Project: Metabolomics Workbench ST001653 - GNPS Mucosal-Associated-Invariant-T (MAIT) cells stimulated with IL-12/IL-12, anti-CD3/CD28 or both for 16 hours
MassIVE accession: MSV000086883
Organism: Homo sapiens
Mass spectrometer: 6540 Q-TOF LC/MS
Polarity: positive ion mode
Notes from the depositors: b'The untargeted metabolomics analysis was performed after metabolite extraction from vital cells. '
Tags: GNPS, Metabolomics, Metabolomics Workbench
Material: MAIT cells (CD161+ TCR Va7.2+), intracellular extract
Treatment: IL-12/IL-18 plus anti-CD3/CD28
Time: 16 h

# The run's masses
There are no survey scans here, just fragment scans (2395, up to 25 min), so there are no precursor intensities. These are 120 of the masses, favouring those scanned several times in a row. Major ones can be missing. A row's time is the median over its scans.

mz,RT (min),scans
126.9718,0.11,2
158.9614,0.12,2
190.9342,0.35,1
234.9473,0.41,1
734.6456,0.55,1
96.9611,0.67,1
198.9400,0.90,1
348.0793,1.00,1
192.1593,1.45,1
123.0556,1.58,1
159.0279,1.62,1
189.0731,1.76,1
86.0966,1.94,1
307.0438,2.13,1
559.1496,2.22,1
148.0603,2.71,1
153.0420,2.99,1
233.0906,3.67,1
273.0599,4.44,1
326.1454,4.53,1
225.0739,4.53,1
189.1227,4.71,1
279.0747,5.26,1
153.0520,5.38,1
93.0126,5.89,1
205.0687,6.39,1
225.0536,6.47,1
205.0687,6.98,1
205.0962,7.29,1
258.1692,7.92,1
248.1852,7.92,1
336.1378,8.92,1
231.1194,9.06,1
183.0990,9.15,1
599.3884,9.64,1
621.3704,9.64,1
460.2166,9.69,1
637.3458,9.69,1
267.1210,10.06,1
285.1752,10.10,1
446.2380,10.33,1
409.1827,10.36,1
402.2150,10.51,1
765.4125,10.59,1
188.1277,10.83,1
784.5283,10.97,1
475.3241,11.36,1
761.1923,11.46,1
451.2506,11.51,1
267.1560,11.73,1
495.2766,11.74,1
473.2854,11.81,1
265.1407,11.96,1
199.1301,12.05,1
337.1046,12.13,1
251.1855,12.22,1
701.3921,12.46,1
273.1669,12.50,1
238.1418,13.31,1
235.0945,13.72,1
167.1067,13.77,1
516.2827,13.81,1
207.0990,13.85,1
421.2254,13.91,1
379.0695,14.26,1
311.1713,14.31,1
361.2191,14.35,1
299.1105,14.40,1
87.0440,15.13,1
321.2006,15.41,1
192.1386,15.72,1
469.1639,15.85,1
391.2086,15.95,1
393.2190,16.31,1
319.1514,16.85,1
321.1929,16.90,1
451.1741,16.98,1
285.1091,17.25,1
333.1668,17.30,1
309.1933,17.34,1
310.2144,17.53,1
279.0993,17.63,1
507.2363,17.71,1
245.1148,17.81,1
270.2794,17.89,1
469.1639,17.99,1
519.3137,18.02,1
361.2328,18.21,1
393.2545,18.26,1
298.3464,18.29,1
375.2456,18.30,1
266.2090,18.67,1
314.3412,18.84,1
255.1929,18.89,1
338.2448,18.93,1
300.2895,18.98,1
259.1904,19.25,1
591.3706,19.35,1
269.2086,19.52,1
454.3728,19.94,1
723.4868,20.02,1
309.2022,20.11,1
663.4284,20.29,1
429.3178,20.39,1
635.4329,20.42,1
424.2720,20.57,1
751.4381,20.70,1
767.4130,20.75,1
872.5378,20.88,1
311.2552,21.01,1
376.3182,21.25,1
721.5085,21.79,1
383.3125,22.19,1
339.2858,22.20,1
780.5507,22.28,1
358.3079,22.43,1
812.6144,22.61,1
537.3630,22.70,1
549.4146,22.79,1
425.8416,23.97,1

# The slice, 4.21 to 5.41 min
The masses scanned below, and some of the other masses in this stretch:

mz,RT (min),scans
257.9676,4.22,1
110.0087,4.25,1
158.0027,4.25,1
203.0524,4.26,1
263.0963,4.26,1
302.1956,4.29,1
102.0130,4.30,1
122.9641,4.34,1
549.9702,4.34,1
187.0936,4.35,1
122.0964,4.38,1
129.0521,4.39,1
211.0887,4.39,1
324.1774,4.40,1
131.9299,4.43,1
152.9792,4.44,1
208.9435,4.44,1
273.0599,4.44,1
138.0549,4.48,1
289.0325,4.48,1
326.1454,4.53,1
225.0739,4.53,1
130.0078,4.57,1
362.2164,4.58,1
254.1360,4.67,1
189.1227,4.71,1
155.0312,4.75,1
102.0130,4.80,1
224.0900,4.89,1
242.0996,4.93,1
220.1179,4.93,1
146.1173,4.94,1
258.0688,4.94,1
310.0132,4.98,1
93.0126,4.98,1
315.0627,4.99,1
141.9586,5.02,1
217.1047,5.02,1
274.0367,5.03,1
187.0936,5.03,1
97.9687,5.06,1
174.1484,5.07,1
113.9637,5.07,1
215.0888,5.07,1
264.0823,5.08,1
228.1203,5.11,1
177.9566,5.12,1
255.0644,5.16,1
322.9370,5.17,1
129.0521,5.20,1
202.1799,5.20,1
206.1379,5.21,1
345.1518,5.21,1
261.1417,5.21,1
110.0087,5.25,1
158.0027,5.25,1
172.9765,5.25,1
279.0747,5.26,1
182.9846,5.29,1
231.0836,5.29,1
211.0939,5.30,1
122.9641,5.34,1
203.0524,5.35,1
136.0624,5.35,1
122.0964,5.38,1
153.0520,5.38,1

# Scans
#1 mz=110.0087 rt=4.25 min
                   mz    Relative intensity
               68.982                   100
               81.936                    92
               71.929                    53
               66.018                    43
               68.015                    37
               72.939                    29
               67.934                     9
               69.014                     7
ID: Likely inorganic or metal-containing ion. A better scan would help confirm this.

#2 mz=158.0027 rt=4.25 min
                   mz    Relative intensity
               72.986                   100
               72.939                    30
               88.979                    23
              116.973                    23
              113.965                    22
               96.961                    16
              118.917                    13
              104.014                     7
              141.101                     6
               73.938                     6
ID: Likely inorganic or metal-containing ion.

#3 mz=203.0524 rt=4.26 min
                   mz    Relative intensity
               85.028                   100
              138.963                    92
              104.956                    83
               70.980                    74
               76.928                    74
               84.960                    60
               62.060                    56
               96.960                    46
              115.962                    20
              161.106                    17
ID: Not annotated.

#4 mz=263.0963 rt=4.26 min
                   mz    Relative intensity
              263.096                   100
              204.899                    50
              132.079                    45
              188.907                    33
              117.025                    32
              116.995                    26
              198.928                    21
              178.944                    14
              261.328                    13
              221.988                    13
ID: Ion formula probably C12H15N4OS+. A better scan would help confirm this. Some main peaks are unassigned, so the spectrum may be mixed.

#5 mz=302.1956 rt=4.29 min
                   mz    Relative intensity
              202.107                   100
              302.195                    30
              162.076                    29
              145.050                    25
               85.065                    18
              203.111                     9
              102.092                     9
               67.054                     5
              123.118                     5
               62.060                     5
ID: Assigned ions: 202.107 C9H16NO4+, 162.076 C6H12NO4+, 145.050 C6H9O4+. Likely CC1(C)CC(O)CC(C)(C)N1CCOC(=O)CCC(=O)O (C15H27NO5, [M+H]+).
Possible structures for C15H27NO5 [M+H]+ (probability):
0.72 CC1(C)CC(O)CC(C)(C)N1CCOC(=O)CCC(=O)O
0.28 other

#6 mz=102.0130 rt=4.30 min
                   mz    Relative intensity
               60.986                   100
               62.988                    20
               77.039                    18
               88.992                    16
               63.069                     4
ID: Likely inorganic or metal-containing ion.

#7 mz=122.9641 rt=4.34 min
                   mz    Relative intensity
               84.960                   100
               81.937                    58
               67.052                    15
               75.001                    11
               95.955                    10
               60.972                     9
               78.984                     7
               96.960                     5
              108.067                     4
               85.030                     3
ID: Likely inorganic or metal-containing ion.

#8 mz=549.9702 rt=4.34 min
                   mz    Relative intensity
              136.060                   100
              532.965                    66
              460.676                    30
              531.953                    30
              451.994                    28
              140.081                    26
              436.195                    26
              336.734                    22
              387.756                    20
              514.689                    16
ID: Neutral losses: H3PO4 to 451.994. Low-mass fragments fit 140.081 C6H10N3O+.

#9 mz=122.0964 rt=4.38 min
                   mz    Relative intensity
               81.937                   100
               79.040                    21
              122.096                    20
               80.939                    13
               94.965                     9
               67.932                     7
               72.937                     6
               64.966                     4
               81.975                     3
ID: Ion formula probably C8H12N+. Some main peaks are unassigned, so the spectrum may be mixed.

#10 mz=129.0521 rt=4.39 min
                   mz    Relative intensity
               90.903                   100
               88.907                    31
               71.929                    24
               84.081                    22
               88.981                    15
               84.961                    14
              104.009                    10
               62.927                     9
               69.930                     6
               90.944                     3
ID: Likely inorganic or metal-containing ion. A better scan would help confirm this.

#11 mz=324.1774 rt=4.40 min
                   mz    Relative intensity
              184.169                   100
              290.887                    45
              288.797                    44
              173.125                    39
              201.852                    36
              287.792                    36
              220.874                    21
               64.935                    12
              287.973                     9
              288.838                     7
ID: Ion formula probably C15H27NNaO5+. This ion alone may not settle the call. Some main peaks are unassigned, so the spectrum may be mixed.

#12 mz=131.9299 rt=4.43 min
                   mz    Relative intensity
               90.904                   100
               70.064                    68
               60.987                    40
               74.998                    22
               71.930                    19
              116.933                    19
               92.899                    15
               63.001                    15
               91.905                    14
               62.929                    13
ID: Likely inorganic or metal-containing ion.

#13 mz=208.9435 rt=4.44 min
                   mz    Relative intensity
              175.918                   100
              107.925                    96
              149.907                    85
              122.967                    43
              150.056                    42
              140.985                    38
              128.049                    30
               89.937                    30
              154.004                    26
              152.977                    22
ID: Likely inorganic or metal-containing ion.

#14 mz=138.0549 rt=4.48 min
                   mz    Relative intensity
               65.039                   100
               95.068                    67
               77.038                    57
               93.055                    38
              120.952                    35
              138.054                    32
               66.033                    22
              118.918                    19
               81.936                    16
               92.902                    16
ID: Assigned ions: 77.038 C6H5+, 66.033 C4H4N+, 65.039 C5H5+. Composition C7H8NO2+; not identified further. Some main peaks are unassigned, so the spectrum may be mixed.

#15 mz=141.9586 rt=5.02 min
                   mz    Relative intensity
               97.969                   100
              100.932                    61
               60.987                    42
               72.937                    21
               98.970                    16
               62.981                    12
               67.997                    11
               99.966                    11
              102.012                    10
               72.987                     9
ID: Likely inorganic or metal-containing ion.

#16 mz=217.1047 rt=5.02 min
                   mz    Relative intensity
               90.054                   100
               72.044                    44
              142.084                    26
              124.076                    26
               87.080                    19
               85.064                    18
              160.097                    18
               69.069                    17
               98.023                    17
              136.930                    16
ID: Low-mass fragments fit 160.097 C7H14NO3+, 72.044 C3H6NO+, 69.069 C5H9+.

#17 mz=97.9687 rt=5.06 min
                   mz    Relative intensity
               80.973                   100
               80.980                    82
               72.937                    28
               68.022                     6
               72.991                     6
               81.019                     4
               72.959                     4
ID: Likely inorganic or metal-containing ion.

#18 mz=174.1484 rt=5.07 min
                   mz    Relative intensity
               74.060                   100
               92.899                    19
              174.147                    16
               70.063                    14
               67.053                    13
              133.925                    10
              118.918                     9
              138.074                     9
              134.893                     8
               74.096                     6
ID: Assigned ions: 74.096 C4H12N+, 74.060 C3H8NO+. [M+H]+ of C9H19NO2; best candidate, uncertain: CC1(C)CC(O)CC(C)(C)N1O.
Possible structures for C9H19NO2 [M+H]+ (probability):
0.56 CC1(C)CC(O)CC(C)(C)N1O
0.06 3,3,7,7-tetramethyloxazepan-5-ol, CC1(C)CC(O)CC(C)(C)ON1
0.04 1-hydroxy-2,2,6,6-tetramethylpiperidin-3-ol, CC1(C)CCC(O)C(C)(C)N1O
0.34 other

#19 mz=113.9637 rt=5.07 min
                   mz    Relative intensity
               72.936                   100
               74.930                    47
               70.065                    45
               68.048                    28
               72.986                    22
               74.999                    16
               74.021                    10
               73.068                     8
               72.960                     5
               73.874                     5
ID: Likely inorganic or metal-containing ion. A better scan would help confirm this.

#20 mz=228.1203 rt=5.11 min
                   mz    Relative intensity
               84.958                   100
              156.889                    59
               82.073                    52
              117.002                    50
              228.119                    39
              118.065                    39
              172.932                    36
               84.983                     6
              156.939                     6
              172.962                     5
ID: Ion formula probably C9H19NNaO4+. This ion alone may not settle the call. Some main peaks are unassigned, so the spectrum may be mixed.

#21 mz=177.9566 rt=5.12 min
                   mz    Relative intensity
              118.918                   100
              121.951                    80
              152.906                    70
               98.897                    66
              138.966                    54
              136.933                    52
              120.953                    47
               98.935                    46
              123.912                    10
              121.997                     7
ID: Likely inorganic or metal-containing ion.

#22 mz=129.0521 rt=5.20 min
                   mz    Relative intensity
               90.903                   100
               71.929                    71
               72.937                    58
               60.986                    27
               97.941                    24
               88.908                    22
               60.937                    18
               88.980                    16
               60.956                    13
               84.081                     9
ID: Likely inorganic or metal-containing ion.

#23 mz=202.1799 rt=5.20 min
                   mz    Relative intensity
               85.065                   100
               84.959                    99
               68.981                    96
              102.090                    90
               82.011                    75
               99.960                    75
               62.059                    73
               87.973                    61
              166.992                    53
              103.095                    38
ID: Low-mass fragments fit 85.065 C5H9O+, 62.059 C2H8NO+.

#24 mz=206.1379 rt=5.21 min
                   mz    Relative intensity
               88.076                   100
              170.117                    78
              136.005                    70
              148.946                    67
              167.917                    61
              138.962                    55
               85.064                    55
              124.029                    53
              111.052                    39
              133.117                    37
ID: Neutral losses: 2 H2O to 170.117. Ion formula probably C9H20NO4+. A better scan would help confirm this. Some main peaks are unassigned, so the spectrum may be mixed.

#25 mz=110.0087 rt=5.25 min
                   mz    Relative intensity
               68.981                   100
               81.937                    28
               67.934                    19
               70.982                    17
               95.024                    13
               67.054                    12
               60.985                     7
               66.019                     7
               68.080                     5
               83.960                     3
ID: Likely inorganic or metal-containing ion. A better scan would help confirm this.

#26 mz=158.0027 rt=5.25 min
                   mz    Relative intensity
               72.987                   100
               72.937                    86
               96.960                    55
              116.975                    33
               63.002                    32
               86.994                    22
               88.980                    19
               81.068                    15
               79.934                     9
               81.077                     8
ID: Likely inorganic or metal-containing ion.

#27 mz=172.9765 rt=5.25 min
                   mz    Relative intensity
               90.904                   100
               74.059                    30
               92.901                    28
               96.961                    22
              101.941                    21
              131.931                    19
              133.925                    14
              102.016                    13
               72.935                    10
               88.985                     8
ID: Likely inorganic or metal-containing ion.

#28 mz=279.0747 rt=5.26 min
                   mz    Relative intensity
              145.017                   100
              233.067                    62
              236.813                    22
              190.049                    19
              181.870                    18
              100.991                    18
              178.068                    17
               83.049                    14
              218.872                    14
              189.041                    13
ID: Likely metal adduct ion. A better scan would help confirm this.

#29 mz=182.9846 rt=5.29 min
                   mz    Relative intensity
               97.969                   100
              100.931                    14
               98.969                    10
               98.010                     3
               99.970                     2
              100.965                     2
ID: Likely inorganic or metal-containing ion.

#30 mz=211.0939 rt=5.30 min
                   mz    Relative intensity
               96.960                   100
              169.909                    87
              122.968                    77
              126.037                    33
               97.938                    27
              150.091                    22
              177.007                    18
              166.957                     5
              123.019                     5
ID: Ion formula probably C9H16NaO4+. This ion alone may not settle the call. Some main peaks are unassigned, so the spectrum may be mixed.

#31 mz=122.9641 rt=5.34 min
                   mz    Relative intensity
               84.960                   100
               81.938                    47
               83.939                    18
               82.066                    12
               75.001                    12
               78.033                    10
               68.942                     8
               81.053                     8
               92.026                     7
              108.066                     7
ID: Likely inorganic or metal-containing ion.

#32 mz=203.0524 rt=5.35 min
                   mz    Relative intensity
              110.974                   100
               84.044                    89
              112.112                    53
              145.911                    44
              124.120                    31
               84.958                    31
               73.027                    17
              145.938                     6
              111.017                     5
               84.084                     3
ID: Low-mass fragments fit 84.044 C4H6NO+. Often a marker: 84.044 (glutamate or glutamine fragment); isomers are possible.

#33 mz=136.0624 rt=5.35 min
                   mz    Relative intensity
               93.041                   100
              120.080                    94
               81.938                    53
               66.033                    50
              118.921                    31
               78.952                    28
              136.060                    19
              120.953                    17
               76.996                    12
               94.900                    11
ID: Composition C5H6N5+; not identified further. A better scan would help confirm this. Some main peaks are unassigned, so the spectrum may be mixed.

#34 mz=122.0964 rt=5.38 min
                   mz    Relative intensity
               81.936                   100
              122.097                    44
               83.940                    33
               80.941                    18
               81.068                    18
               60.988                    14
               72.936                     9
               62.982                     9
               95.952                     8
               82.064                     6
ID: Ion formula probably C8H12N+. Some main peaks are unassigned, so the spectrum may be mixed.

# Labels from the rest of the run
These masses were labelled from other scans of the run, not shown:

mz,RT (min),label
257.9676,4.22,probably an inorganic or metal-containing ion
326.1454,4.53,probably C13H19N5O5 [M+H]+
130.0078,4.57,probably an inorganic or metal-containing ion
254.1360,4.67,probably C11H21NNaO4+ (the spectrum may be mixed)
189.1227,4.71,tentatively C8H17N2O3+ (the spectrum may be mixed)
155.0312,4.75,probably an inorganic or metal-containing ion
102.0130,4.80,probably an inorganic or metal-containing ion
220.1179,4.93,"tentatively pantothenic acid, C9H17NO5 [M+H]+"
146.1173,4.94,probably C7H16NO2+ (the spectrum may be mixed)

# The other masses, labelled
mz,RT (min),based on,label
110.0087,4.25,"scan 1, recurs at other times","probably an inorganic or metal-containing ion (perhaps background, or a peak's tail)"
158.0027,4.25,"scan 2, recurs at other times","probably an inorganic or metal-containing ion (perhaps background, or a peak's tail)"
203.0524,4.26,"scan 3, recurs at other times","unknown (perhaps background, or a peak's tail)"
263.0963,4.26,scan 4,tentatively C12H15N4OS+ (the spectrum may be mixed)
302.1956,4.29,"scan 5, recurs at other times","likely CC1(C)CC(O)CC(C)(C)N1CCOC(=O)CCC(=O)O, C15H27NO5 [M+H]+, usually a lab contaminant (perhaps background, or a peak's tail)"
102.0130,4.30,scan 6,probably an inorganic or metal-containing ion
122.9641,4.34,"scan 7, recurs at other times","probably an inorganic or metal-containing ion (perhaps background, or a peak's tail)"
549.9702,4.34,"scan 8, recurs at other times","unknown (perhaps background, or a peak's tail)"
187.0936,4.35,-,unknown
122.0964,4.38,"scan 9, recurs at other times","tentatively C8H12N+ (the spectrum may be mixed) (perhaps background, or a peak's tail)"
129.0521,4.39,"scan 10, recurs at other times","probably an inorganic or metal-containing ion (perhaps background, or a peak's tail)"
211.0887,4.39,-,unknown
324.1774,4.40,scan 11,tentatively C15H27NNaO5+ (the spectrum may be mixed)
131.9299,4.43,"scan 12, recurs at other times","probably an inorganic or metal-containing ion (perhaps background, or a peak's tail)"
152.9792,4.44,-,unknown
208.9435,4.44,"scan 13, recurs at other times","probably an inorganic or metal-containing ion (perhaps background, or a peak's tail)"
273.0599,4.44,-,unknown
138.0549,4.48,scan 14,probably C7H8NO2+ (the spectrum may be mixed)
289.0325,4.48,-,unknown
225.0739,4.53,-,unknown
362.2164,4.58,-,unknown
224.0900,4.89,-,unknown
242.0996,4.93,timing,probably [M+Na]+ of the molecule that gives 220.1179 (tentatively pantothenic acid)
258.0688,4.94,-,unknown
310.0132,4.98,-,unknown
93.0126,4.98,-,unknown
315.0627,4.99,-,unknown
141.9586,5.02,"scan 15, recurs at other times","probably an inorganic or metal-containing ion (perhaps background, or a peak's tail)"
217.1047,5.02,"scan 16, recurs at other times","unknown (perhaps background, or a peak's tail)"
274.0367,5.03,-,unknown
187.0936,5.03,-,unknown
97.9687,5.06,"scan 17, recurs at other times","probably an inorganic or metal-containing ion (perhaps background, or a peak's tail)"
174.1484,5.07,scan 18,"tentatively CC1(C)CC(O)CC(C)(C)N1O, C9H19NO2 [M+H]+"
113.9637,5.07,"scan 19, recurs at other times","probably an inorganic or metal-containing ion (perhaps background, or a peak's tail)"
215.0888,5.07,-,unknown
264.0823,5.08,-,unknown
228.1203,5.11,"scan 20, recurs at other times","tentatively C9H19NNaO4+ (the spectrum may be mixed) (perhaps background, or a peak's tail)"
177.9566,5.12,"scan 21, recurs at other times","probably an inorganic or metal-containing ion (perhaps background, or a peak's tail)"
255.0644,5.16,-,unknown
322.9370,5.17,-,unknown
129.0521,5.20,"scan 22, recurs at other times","probably an inorganic or metal-containing ion (perhaps background, or a peak's tail)"
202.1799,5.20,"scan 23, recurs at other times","unknown (perhaps background, or a peak's tail)"
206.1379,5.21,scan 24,tentatively C9H20NO4+ (the spectrum may be mixed)
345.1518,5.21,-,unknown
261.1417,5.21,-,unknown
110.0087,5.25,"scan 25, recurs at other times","probably an inorganic or metal-containing ion (perhaps background, or a peak's tail)"
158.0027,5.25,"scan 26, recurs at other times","probably an inorganic or metal-containing ion (perhaps background, or a peak's tail)"
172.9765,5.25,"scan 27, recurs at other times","probably an inorganic or metal-containing ion (perhaps background, or a peak's tail)"
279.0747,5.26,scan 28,probably a metal adduct ion
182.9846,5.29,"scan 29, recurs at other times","probably an inorganic or metal-containing ion (perhaps background, or a peak's tail)"
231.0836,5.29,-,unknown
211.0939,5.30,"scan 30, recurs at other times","tentatively C9H16NaO4+ (the spectrum may be mixed) (perhaps background, or a peak's tail)"
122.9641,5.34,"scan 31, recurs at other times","probably an inorganic or metal-containing ion (perhaps background, or a peak's tail)"
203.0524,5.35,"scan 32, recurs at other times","unknown (perhaps background, or a peak's tail)"
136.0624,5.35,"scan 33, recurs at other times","probably C5H6N5+ (the spectrum may be mixed) (perhaps background, or a peak's tail)"
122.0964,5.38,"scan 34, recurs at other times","tentatively C8H12N+ (the spectrum may be mixed) (perhaps background, or a peak's tail)"
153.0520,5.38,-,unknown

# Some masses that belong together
- At 4.93 min, 2 masses probably come from one molecule, tentatively pantothenic acid (C9H17NO5): 220.1179 [M+H]+ and 242.0996 [M+Na]+.